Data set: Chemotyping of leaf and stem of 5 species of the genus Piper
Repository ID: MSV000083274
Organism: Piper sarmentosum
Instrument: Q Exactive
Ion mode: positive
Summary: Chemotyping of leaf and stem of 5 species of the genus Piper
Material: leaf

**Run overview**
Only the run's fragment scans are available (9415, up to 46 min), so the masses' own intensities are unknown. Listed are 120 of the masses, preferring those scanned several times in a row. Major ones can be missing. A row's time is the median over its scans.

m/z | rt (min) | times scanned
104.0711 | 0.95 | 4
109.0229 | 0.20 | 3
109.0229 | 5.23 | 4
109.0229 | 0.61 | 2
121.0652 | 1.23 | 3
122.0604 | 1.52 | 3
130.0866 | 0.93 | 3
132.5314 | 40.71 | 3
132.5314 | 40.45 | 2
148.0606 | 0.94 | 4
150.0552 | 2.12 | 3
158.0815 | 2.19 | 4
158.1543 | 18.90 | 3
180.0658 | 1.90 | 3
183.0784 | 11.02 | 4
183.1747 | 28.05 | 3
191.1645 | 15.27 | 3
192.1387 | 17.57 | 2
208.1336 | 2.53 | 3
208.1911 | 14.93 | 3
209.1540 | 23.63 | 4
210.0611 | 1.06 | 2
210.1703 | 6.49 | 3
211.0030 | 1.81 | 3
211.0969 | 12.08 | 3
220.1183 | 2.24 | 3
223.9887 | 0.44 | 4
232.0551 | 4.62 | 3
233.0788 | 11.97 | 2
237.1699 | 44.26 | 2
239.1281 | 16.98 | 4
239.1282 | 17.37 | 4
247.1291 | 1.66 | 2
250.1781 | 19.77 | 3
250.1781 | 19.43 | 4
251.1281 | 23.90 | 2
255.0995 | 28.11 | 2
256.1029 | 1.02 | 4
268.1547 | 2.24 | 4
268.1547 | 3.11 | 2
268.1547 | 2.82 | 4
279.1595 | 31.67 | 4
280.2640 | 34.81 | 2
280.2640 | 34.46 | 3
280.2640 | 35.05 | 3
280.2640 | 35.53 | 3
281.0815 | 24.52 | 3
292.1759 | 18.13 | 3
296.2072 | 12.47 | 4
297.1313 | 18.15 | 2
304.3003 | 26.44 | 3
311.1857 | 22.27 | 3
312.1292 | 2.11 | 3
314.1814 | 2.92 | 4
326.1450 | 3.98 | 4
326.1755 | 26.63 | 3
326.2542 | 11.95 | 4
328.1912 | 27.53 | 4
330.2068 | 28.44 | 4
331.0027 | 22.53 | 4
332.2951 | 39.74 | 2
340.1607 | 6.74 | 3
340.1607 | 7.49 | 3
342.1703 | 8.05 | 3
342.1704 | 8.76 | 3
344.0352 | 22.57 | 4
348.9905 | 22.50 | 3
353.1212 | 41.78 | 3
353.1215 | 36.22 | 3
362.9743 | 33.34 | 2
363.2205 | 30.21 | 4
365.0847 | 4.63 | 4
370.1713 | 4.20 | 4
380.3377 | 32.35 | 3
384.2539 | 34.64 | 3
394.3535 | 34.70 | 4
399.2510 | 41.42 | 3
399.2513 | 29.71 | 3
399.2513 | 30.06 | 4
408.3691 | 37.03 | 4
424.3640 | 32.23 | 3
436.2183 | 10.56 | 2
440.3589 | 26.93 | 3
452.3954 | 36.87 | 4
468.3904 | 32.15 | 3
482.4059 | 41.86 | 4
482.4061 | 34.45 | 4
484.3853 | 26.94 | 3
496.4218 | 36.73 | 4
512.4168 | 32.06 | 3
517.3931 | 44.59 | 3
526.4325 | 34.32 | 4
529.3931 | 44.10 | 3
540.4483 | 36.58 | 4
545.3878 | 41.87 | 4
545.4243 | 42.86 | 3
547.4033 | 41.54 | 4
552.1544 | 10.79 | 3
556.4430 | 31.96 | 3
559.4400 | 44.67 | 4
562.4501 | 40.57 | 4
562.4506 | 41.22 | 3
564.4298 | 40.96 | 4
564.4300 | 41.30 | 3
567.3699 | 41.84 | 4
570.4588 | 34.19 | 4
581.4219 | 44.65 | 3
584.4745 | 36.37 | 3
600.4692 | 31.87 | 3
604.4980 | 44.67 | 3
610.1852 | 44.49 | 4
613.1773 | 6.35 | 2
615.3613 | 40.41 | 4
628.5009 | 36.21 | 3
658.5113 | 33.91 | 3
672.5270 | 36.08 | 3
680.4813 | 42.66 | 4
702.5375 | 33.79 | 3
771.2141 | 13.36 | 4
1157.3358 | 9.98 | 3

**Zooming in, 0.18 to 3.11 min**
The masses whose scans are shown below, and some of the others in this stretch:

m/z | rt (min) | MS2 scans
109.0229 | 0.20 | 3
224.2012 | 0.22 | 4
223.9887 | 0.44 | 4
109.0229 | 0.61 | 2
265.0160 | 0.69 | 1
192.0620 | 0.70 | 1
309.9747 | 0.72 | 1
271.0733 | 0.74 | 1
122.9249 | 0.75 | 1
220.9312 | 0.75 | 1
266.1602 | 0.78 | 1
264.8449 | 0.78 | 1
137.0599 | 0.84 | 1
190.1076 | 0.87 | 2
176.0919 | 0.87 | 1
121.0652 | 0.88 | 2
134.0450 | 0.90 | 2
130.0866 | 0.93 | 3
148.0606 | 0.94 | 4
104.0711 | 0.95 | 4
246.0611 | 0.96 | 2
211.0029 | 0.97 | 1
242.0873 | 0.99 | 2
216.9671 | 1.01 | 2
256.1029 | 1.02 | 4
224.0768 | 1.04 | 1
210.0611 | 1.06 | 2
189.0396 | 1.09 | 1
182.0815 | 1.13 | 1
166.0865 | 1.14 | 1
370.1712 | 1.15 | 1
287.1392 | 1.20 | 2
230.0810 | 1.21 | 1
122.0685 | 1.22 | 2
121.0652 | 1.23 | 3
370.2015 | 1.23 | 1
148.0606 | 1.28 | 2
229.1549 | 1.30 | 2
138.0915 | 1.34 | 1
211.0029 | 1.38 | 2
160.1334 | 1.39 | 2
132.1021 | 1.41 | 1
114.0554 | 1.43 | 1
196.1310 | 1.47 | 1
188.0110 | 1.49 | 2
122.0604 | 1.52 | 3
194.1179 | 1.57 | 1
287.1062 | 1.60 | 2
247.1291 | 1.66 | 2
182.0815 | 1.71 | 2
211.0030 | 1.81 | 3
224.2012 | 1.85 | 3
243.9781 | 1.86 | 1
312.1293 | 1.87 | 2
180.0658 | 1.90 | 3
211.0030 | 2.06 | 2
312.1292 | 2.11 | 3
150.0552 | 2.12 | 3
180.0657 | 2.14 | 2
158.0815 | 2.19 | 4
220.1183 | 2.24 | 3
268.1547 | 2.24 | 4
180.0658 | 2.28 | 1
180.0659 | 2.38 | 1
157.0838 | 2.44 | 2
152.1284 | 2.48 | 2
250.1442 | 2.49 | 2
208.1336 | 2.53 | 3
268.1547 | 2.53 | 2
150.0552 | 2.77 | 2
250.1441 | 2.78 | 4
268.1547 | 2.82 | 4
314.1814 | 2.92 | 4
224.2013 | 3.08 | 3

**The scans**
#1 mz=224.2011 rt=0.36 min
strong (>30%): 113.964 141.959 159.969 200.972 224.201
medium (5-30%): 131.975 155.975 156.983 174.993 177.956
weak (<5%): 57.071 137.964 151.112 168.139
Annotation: Composition C14H26NO+; not identified further. Much of the strong signal is not assigned to this ion.

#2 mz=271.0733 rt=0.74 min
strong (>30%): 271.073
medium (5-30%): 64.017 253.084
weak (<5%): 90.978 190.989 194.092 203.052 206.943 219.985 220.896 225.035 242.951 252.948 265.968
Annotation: Tentatively Dihydrokavain, COC1=CC(=O)OC(CCc2ccccc2)C1 (C14H16O3, [M+K]+). This ion alone may not settle the call.

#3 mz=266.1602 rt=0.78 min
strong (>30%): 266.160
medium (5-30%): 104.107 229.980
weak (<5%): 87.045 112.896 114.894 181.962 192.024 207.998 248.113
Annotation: Precursor loses C6H10O5 to 104.107. Fragments with one fitting formula: 104.107 C5H14NO+. Possible markers: 104.107 (choline). No confident formula. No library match.

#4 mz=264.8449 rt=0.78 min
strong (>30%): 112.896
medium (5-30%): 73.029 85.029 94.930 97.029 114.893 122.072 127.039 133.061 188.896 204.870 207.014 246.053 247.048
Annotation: No confident formula. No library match.

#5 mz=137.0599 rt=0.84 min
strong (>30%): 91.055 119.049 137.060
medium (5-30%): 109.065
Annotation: Tentatively Phenylacetic acid, O=C(O)Cc1ccccc1 (C8H8O2, [M+H]+).
Fragment ions: m/z 91.055 C7H7+; m/z 109.065 C7H9O+; m/z 119.049 C8H7O+; m/z 137.060 precursor
Ranked candidates for C8H8O2 [M+H]+: Phenylacetic acid, O=C(O)Cc1ccccc1 (69%); 2'-Hydroxyacetophenone, CC(=O)c1ccccc1O (5%); 3,4-Dihydroxystyrene, C=Cc1ccc(O)c(O)c1 (4%); other (22%)

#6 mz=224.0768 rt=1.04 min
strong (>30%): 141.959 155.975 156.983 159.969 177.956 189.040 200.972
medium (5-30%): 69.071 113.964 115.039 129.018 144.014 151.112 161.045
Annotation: C7H14NO7+; most likely C7H10O7 as [M+NH4]+. No structure assigned.

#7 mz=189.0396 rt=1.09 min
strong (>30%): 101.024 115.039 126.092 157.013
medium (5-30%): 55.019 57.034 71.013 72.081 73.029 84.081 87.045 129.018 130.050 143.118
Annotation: Comes out with scan 6, and together they fit one molecule, C7H10O7, as [M+NH4]+ there and [M+H-H2O]+ here. Without that clue: Precursor loses CH4O to 157.013, C2H4O2 to 129.018, C2H2O3 to 115.039. Fragments with one fitting formula: 157.013 C6H5O5+, 129.018 C5H5O4+, 115.039 C5H7O3+, 101.024 C4H5O3+, 87.045 C4H7O2+. No confident formula. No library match.

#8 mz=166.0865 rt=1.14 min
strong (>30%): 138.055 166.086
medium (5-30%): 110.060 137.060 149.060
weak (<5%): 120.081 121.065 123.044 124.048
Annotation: Tentatively benzocaine, CCOC(=O)c1ccc(N)cc1 (C9H11NO2, [M+H]+).
Fragment ions: m/z 110.060 C6H8NO+; m/z 120.081 C8H10N+; m/z 121.065 C8H9O+; m/z 123.044 C7H7O2+; m/z 137.060 C8H9O2+; m/z 138.055 C7H8NO2+; m/z 149.060 C9H9O2+; m/z 166.086 precursor
Ranked candidates for C9H11NO2 [M+H]+: benzocaine, CCOC(=O)c1ccc(N)cc1 (62%); Ethyl 3-aminobenzoate, CCOC(=O)c1cccc(N)c1 (10%); other (28%)

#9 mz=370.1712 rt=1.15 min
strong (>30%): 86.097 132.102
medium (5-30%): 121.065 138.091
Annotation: Ion formula probably C14H28NO10+. This spectrum alone may not be enough to confirm it.
Fragment ions: m/z 121.065 C8H9O+

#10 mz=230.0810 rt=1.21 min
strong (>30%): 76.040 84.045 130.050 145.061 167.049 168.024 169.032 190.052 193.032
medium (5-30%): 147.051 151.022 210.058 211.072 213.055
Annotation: Precursor loses NH3 to 213.055. Fragments with one fitting formula: 84.045 C4H6NO+. Possible markers: 84.045 (glutamate or glutamine fragment). No confident formula. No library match.

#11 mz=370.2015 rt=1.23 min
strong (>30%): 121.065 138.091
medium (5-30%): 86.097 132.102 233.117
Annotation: Ion formula probably C22H28NO4+.
Fragment ions: m/z 86.097 C5H12N+; m/z 121.065 C8H9O+; m/z 132.102 C6H14NO2+; m/z 138.091 C8H12NO+; m/z 233.117 C14H17O3+

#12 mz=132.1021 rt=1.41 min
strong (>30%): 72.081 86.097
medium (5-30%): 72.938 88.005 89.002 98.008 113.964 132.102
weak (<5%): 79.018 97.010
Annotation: C6H14NO2+; most likely C6H13NO2 as [M+H]+. No structure assigned. Likely class: Carboxylic acids and derivatives.
Fragment ions: m/z 72.081 C4H10N+; m/z 86.097 C5H12N+; m/z 132.102 precursor
Ranked candidates for C6H13NO2 [M+H]+: Leucine, CC(C)CC(N)C(=O)O (13%); Isoleucine, CCC(C)C(N)C(=O)O (6%); Norleucine, CCCCC(N)C(=O)O (4%); other (77%)

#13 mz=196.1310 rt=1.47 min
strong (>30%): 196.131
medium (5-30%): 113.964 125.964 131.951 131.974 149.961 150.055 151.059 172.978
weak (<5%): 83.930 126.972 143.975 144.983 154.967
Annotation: No confident formula. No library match.

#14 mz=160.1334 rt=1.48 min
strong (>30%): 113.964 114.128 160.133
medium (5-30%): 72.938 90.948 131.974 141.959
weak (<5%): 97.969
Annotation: Composition C8H18NO2+; not identified further.

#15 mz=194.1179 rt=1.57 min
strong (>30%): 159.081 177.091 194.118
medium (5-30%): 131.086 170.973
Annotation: Composition C11H16NO2+; not identified further.
Fragment ions: m/z 131.086 C10H11+; m/z 159.081 C11H11O+; m/z 177.091 C11H13O2+; m/z 194.118 precursor

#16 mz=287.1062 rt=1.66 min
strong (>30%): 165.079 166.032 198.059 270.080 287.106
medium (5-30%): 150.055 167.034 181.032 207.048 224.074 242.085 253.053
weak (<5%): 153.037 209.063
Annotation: Composition C12H19N2O4S+; not identified further. Likely class: Carboxylic acids and derivatives.
Fragment ions: m/z 150.055 C8H8NO2+; m/z 153.037 C8H9OS+; m/z 165.079 C9H11NO2+•; m/z 166.032 C8H8NOS+; m/z 181.032 C9H9O2S+; m/z 198.059 C9H12NO2S+; m/z 207.048 C11H11O2S+; m/z 209.063 C11H13O2S+; m/z 224.074 C11H14NO2S+; m/z 242.085 C11H16NO3S+; m/z 270.080 C12H16NO4S+; m/z 287.106 precursor

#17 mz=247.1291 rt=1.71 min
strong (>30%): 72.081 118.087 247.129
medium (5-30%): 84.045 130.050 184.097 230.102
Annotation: [M+H]+ of C10H18N2O5, probably gamma-glutamylvaline, CC(C)C(NC(=O)CCC(N)C(=O)O)C(=O)O. Likely class: Carboxylic acids and derivatives.
Fragment ions: m/z 72.081 C4H10N+ valine immonium; m/z 84.045 C4H6NO+; m/z 118.087 C5H12NO2+ from *NC(C(=O)O)C(C)C; m/z 130.050 C5H8NO3+ from *C(=O)CCC(N)C(=O)O; m/z 184.097 C9H14NO3+; m/z 230.102 C10H16NO5+; m/z 247.129 precursor
Ranked candidates for C10H18N2O5 [M+H]+: gamma-glutamylvaline, CC(C)C(NC(=O)CCC(N)C(=O)O)C(=O)O (70%); 2-amino-5-[[(1S)-1-carboxybutyl]amino]-5-oxopentanoic acid, CCCC(NC(=O)CCC(N)C(=O)O)C(=O)O (4%); other (26%)

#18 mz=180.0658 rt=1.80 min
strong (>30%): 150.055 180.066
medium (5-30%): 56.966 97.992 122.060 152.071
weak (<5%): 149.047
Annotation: Composition C9H10NO3+; not identified further.
Fragment ions: m/z 122.060 C7H8NO+; m/z 150.055 C8H8NO2+; m/z 152.071 C8H10NO2+; m/z 180.066 precursor

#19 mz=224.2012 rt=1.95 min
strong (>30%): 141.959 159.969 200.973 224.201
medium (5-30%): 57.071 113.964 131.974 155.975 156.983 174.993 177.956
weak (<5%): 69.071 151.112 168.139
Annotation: Composition C14H26NO+; not identified further. Much of the strong signal is not assigned to this ion.

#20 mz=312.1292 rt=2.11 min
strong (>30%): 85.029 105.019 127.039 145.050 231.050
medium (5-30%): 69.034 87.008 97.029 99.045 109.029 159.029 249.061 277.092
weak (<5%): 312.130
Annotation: C11H22NO9+; most likely C11H18O9 as [M+NH4]+. No structure assigned. Likely class: Organooxygen compounds.
Fragment ions: m/z 69.034 C4H5O+; m/z 85.029 C4H5O2+; m/z 87.008 C3H3O3+; m/z 97.029 C5H5O2+; m/z 99.045 C5H7O2+; m/z 105.019 C3H5O4+; m/z 109.029 C6H5O2+; m/z 127.039 C6H7O3+; m/z 145.050 C6H9O4+; m/z 159.029 C6H7O5+; m/z 231.050 C9H11O7+; m/z 249.061 C9H13O8+; m/z 277.092 C11H17O8+; m/z 312.130 precursor
Ranked candidates for C11H18O9 [M+NH4]+: CCOC1OC(COC(=O)CC(=O)O)C(O)C(O)C1O (in silico) (19%); other (81%)

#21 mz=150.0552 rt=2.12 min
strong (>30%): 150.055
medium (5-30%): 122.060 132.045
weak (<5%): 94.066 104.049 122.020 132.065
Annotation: Composition C8H8NO2+; not identified further.
Fragment ions: m/z 94.066 C6H8N+; m/z 104.049 C7H6N+; m/z 122.060 C7H8NO+; m/z 132.045 C8H6NO+; m/z 150.055 precursor

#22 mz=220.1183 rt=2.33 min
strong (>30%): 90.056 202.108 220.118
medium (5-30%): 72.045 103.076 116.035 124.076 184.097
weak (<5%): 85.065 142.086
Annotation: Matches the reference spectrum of pantothenic acid. Formula C9H17NO5, ion [M+H]+, structure O=C(NCCC(=O)O)C(O)C(C)(C)CO.
Fragment ions: m/z 72.045 C3H6NO+; m/z 85.065 C5H9O+; m/z 90.056 C3H8NO2+; m/z 103.076 C5H11O2+ from *C(O)C(C)(C)CO; m/z 116.035 C4H6NO3+ from *C(=O)NCCC(=O)O; m/z 124.076 C7H10NO+; m/z 142.086 C7H12NO2+; m/z 184.097 C9H14NO3+; m/z 202.108 C9H16NO4+; m/z 220.118 precursor

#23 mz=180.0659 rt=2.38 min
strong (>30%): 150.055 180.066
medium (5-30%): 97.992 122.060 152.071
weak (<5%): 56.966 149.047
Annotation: Composition C9H10NO3+; not identified further.
Fragment ions: m/z 122.060 C7H8NO+; m/z 150.055 C8H8NO2+; m/z 152.071 C8H10NO2+; m/z 180.066 precursor

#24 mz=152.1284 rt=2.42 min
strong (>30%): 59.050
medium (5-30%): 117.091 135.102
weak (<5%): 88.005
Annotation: C6H18NO3+; most likely C6H14O3 as [M+NH4]+. No structure assigned. Likely class: Organooxygen compounds.
Fragment ions: m/z 59.050 C3H7O+; m/z 117.091 C6H13O2+; m/z 135.102 C6H15O3+

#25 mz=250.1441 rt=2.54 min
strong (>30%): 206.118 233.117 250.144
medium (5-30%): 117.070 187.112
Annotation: Composition C14H20NO3+; not identified further.
Fragment ions: m/z 117.070 C9H9+; m/z 187.112 C13H15O+; m/z 206.118 C12H16NO2+; m/z 233.117 C14H17O3+; m/z 250.144 precursor

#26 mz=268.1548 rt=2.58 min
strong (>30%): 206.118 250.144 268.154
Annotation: Ion formula probably C14H22NO4+.
Fragment ions: m/z 206.118 C12H16NO2+; m/z 250.144 C14H20NO3+; m/z 268.154 precursor

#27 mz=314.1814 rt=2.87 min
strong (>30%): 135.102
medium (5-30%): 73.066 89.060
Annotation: C12H28NO8+; most likely C12H24O8 as [M+NH4]+. No structure assigned. Likely class: Organooxygen compounds.
Fragment ions: m/z 73.066 C4H9O+; m/z 89.060 C4H9O2+; m/z 135.102 C6H15O3+
Ranked candidates for C12H24O8 [M+NH4]+: CCOCCOCCOC1OC(CO)C(O)C(O)C1O (in silico) (18%); other (82%)

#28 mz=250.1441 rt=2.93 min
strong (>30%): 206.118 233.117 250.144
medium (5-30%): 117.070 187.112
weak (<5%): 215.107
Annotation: Composition C14H20NO3+; not identified further. Likely class: Kavalactones.
Fragment ions: m/z 117.070 C9H9+; m/z 187.112 C13H15O+; m/z 206.118 C12H16NO2+; m/z 215.107 C14H15O2+; m/z 233.117 C14H17O3+; m/z 250.144 precursor

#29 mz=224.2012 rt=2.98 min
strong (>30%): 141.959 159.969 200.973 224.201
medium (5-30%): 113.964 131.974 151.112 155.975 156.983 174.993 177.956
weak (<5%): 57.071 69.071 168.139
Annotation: Composition C14H26NO+; not identified further. Much of the strong signal is not assigned to this ion.

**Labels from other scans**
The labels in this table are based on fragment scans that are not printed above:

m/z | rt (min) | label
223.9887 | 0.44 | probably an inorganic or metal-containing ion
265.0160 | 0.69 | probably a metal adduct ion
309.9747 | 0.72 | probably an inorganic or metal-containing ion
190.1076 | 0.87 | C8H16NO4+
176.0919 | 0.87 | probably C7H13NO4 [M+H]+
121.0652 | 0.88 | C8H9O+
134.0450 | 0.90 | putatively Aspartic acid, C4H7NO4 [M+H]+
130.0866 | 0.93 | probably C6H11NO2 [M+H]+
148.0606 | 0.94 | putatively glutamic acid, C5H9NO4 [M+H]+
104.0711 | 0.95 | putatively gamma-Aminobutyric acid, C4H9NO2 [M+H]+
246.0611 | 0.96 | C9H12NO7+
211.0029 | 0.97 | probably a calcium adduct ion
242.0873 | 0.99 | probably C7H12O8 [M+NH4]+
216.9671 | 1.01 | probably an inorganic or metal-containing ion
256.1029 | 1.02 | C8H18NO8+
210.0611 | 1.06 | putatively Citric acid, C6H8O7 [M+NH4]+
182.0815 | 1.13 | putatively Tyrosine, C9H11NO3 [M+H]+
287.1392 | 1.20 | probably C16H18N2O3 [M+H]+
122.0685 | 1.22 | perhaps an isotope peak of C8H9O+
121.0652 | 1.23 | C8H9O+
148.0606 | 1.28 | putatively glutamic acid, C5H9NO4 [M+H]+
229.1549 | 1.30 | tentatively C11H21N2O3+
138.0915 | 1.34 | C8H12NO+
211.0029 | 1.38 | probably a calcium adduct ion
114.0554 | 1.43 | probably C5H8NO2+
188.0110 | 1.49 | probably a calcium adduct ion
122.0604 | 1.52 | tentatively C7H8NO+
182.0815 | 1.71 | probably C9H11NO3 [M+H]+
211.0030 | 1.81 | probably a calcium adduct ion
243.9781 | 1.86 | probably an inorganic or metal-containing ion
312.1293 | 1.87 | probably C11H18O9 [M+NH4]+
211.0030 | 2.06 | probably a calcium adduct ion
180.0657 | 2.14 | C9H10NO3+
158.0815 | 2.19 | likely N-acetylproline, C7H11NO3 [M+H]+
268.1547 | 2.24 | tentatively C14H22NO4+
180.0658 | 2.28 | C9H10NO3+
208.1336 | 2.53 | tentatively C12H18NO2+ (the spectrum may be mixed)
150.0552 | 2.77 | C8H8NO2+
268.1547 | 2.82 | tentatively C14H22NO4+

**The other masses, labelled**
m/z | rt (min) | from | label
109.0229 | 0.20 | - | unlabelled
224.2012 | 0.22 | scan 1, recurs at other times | probably C14H26NO+ (the spectrum may be mixed) (perhaps background, or a peak's tail)
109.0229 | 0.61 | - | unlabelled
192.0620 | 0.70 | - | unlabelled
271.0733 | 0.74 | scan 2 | tentatively Dihydrokavain, C14H16O3 [M+K]+
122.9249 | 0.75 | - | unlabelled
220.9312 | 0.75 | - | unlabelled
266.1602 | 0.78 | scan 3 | unlabelled
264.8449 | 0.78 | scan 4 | unlabelled
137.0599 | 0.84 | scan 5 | tentatively Phenylacetic acid, C8H8O2 [M+H]+
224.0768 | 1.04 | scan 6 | probably C7H10O7 [M+NH4]+
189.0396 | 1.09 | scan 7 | unlabelled
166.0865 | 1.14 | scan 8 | tentatively benzocaine, C9H11NO2 [M+H]+
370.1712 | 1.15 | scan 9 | tentatively C14H28NO10+
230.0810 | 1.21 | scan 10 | unlabelled
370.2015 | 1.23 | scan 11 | tentatively C22H28NO4+
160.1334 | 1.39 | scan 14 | probably C8H18NO2+
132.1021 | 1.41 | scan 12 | probably C6H13NO2 [M+H]+
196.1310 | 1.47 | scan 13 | unlabelled
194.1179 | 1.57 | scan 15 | C11H16NO2+
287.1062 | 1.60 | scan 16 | C12H19N2O4S+
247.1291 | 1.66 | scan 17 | likely gamma-glutamylvaline, C10H18N2O5 [M+H]+
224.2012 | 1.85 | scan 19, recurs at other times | probably C14H26NO+ (the spectrum may be mixed) (perhaps background, or a peak's tail)
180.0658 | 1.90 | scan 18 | C9H10NO3+
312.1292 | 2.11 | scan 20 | probably C11H18O9 [M+NH4]+
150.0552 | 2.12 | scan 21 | C8H8NO2+
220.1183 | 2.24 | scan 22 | putatively pantothenic acid, C9H17NO5 [M+H]+
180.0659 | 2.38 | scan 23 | C9H10NO3+
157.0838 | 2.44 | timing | probably [M+Na]+ of the molecule that gives 152.1284 (C6H14O3)
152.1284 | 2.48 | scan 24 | probably C6H14O3 [M+NH4]+
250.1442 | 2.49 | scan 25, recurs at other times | C14H20NO3+ (perhaps background, or a peak's tail)
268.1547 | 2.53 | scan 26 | tentatively C14H22NO4+
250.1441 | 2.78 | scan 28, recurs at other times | C14H20NO3+ (perhaps background, or a peak's tail)
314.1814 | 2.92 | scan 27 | probably C12H24O8 [M+NH4]+
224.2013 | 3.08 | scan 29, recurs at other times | probably C14H26NO+ (the spectrum may be mixed) (perhaps background, or a peak's tail)

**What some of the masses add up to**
- At 2.48 min, 2 masses probably come from one molecule, C6H14O3: 152.1284 [M+NH4]+ and 157.0838 [M+Na]+.